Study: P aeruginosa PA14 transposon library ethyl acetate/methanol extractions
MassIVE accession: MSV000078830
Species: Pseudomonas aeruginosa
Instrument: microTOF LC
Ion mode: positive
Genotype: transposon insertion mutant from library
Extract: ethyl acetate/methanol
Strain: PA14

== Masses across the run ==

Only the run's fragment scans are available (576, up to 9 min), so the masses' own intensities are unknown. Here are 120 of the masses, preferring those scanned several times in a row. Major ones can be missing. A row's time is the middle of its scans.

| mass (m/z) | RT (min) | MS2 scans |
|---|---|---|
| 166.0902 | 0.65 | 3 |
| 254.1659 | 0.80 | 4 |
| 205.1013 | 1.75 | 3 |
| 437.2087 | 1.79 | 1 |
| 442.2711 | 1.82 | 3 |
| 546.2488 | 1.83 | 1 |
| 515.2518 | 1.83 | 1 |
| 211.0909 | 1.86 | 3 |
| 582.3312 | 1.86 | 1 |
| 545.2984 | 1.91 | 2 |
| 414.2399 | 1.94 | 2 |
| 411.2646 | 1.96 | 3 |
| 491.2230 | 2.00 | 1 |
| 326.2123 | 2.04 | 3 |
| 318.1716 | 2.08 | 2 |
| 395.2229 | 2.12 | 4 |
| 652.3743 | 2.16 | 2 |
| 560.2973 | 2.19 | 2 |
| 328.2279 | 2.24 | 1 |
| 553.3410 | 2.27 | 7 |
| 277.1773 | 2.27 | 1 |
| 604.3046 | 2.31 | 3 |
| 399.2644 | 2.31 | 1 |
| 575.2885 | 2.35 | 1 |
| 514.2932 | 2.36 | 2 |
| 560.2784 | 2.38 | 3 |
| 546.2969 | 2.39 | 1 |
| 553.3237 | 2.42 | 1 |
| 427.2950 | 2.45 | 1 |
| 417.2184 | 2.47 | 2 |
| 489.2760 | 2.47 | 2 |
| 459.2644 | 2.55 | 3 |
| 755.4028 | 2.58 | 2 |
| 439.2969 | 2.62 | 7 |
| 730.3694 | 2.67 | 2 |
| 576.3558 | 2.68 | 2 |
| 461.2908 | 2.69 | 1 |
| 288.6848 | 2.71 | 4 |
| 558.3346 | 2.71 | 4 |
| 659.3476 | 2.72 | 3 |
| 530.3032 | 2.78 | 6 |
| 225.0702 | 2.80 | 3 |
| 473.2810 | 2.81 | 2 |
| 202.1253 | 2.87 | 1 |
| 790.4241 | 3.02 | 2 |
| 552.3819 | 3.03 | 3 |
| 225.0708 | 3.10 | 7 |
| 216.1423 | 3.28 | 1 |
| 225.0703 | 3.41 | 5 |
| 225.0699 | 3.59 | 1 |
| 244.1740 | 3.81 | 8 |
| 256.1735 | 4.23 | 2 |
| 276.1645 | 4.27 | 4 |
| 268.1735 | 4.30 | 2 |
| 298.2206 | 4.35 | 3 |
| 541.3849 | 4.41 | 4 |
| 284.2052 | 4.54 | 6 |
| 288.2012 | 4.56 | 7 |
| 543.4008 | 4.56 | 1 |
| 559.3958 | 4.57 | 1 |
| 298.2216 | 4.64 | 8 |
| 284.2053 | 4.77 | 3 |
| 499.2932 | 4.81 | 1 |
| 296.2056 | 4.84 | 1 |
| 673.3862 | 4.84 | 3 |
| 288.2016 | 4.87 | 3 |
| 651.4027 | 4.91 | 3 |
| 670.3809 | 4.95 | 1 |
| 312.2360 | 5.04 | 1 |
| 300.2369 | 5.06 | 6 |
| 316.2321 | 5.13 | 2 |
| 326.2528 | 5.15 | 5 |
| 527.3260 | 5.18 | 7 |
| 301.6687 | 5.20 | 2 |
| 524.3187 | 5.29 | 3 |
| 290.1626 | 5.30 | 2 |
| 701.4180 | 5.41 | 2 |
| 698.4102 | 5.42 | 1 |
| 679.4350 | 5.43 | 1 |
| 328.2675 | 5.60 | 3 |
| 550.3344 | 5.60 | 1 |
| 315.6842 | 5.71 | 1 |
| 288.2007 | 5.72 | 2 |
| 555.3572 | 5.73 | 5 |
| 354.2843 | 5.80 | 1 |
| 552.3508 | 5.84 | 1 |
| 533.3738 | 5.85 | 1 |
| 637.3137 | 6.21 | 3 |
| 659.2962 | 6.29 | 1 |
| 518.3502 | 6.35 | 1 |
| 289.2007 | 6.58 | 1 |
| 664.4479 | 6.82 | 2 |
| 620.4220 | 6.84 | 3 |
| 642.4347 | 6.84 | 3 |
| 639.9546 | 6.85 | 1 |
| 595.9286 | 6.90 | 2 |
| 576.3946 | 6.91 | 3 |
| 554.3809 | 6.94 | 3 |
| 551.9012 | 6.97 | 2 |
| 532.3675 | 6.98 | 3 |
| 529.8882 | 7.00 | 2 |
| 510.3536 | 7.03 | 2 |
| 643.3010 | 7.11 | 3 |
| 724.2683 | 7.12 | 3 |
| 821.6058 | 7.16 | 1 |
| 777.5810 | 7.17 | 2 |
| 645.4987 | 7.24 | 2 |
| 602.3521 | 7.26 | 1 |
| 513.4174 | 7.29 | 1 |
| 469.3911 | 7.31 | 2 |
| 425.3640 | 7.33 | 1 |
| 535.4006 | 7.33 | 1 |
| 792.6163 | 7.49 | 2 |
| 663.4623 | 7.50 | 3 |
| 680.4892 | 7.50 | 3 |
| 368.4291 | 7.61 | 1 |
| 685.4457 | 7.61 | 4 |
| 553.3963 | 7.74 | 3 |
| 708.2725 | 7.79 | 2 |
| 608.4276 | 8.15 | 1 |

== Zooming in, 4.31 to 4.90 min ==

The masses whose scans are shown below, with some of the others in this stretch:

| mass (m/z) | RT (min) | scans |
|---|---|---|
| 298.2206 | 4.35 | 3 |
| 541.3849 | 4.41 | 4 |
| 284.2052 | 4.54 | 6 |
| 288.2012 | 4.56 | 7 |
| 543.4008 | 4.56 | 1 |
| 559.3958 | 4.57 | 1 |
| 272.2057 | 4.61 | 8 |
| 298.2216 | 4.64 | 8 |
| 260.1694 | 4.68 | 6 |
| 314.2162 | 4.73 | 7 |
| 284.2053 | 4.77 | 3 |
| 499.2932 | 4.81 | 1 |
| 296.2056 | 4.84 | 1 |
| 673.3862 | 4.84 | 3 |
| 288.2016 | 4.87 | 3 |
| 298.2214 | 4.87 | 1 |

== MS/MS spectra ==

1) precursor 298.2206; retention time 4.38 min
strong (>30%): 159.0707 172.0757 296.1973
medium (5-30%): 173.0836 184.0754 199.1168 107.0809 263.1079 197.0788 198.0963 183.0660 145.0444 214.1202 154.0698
Ion formula probably C20H28NO+. This scan alone may not settle the call.

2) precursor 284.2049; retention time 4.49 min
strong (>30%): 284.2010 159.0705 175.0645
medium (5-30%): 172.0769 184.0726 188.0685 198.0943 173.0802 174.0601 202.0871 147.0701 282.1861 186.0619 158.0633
Ion formula probably C19H26NO+. This scan alone may not settle the call. Some main peaks are unassigned, so the spectrum may be mixed.

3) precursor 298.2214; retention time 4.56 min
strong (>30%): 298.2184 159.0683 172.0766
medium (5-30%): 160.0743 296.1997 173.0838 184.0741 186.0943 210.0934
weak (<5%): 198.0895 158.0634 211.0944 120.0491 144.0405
Assigned product ions: 198.0895 C13H12NO+, 172.0766 C11H10NO+. Tentatively CCCCCCCCC=CCc1cc(=O)c2ccccc2[nH]1 or a related isomer (C20H27NO, [M+H]+). Class: Quinolines and derivatives.

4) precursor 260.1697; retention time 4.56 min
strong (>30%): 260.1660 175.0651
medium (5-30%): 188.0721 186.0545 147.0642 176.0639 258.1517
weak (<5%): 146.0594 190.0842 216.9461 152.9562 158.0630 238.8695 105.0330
Probably not a sample metabolite as such: calcium adduct ion, CaC15H26N+. This scan alone may not settle the call.

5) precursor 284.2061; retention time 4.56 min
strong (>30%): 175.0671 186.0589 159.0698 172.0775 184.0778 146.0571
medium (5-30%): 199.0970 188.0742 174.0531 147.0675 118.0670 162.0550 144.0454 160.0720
Fragment formulas: 184.0778 C12H10NO+, 172.0775 C11H10NO+, 144.0454 C9H6NO+, 118.0670 C8H8N+. C19H26NO+; most likely C19H25NO as [M+H]+. No structure assigned. Some main peaks are unassigned, so the spectrum may be mixed.

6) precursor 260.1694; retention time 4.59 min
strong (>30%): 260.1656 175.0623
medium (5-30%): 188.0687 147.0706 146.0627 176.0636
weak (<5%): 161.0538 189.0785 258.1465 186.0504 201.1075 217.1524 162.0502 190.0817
Probably not a sample metabolite as such: calcium adduct ion, CaC15H26N+. This scan alone may not settle the call.

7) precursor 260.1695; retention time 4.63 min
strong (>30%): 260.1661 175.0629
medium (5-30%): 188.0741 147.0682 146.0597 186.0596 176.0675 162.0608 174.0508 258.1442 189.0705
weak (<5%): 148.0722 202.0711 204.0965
Probably not a sample metabolite as such: calcium adduct ion, CaC15H26N+. This scan alone may not settle the call.

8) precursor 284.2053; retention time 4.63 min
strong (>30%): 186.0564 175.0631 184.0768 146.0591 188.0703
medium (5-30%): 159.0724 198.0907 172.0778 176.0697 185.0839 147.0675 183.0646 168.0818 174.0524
Probably not a sample metabolite as such: calcium adduct ion, CaC15H32O2+. This scan alone may not settle the call.

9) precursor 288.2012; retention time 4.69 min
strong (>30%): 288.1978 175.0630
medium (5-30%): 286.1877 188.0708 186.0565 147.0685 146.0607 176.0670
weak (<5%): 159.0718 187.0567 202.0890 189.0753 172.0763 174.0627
Probably not a sample metabolite as such: magnesium adduct ion, MgC14H29N2ONa+.

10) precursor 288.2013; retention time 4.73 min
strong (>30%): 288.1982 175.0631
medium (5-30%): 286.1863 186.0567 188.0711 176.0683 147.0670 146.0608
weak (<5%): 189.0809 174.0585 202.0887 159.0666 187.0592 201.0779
Probably not a sample metabolite as such: magnesium adduct ion, MgC14H29N2ONa+.

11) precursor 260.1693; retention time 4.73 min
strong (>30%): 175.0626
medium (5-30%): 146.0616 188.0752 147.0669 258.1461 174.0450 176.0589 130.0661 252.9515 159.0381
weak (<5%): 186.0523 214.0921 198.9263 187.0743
Assigned product ions: 146.0616 C9H8NO+, 130.0661 C9H8N+. C16H22NO2+; most likely C16H21NO2 as [M+H]+. No structure assigned.
Ranked candidates for C16H21NO2 [M+H]+: 0.24 2-heptyl-3-hydroxy-4(1H)-Quinolone, CCCCCCCc1nc2ccccc2c(O)c1O | 0.76 not listed

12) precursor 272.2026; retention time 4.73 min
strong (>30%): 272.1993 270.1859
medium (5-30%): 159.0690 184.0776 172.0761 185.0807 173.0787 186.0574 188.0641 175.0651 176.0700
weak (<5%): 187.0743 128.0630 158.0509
Ion formula probably C18H26NO+. This scan alone may not settle the call.

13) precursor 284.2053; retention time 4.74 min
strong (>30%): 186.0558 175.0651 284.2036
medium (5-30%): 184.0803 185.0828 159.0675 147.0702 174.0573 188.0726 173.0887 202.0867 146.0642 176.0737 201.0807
Probably not a sample metabolite as such: calcium adduct ion, CaC15H32O2+. This scan alone may not settle the call.

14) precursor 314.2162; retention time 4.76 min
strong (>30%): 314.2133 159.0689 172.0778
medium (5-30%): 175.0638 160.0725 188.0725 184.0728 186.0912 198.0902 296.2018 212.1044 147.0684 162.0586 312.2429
Fragment formulas: 296.2018 C20H26NO+, 198.0902 C13H12NO+, 188.0725 C11H10NO2+, 186.0912 C12H12NO+. C20H28NO2+; most likely C20H27NO2 as [M+H]+. No structure assigned. Class: Quinolines and derivatives.

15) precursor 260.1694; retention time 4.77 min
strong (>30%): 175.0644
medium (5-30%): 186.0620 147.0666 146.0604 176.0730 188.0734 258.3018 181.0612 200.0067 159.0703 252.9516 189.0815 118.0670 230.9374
Probably not a sample metabolite as such: calcium adduct ion, CaC15H26N+. This scan alone may not settle the call.

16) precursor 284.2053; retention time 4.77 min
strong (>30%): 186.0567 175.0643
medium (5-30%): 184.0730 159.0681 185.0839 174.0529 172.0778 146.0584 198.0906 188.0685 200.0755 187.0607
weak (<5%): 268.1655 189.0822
Probably not a sample metabolite as such: calcium adduct ion, CaC13H30N3O+.

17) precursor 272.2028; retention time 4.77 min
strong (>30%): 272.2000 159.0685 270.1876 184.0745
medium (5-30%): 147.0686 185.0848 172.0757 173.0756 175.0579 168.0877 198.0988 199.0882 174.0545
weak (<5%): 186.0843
Probably not a sample metabolite as such: calcium adduct ion, CaC14H32O2+.

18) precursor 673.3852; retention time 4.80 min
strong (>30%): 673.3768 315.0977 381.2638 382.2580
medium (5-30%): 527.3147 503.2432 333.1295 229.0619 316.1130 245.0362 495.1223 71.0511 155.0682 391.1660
Ion formula probably C32H58NaO13+. This scan alone may not settle the call.
Ranked candidates for C32H58O13 [M+Na]+: 0.24 Rha-Rha-C10-C10, CCCCCCCC(CC(=O)O)OC(=O)CC(CCCCCCC)OC1OC(C)C(O)C(O)C1OC1OC(C)C(O)C(O)C1O | 0.05 CCCCCCCC(CC(=O)O)OC(=O)CC(CCCCCCC)OC1OC(C)C(O)C(OC2OC(C)C(O)C(O)C2O)C1O | 0.05 CCCCCC(C)C(CC(=O)O)OC(=O)CC(OC1OC(C)C(O)C(O)C1OC1OC(C)C(O)C(O)C1O)C(C)CCCCC | 0.66 not listed

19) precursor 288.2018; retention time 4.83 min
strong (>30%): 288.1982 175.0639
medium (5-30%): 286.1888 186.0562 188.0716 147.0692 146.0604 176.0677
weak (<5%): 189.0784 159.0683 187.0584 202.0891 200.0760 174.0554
Probably not a sample metabolite as such: magnesium adduct ion, MgC14H29N2ONa+.

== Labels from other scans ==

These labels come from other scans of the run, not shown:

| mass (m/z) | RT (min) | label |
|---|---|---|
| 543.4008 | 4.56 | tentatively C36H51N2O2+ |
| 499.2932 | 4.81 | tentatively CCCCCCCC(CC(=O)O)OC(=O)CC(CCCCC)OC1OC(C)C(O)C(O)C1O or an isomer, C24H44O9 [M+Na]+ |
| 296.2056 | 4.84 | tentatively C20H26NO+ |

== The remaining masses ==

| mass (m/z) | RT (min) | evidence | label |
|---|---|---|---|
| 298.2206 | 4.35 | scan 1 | tentatively C20H28NO+ |
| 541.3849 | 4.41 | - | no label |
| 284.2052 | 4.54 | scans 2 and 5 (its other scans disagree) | probably C19H25NO [M+H]+ (the spectrum may be mixed) |
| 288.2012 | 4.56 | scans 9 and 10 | probably a magnesium adduct ion |
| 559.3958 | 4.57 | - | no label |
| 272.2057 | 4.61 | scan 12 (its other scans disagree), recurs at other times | tentatively C18H26NO+ (perhaps background, or a peak's tail) |
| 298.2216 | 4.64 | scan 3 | tentatively CCCCCCCCC=CCc1cc(=O)c2ccccc2[nH]1 or an isomer, C20H27NO [M+H]+ |
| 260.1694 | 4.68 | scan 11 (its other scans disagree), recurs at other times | probably C16H21NO2 [M+H]+ (perhaps background, or a peak's tail) |
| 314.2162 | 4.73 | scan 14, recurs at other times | probably C20H27NO2 [M+H]+ (perhaps background, or a peak's tail) |
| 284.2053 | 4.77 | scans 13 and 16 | probably a calcium adduct ion |
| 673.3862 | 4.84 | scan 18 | tentatively C32H58NaO13+ |
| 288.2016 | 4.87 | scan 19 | probably a magnesium adduct ion |
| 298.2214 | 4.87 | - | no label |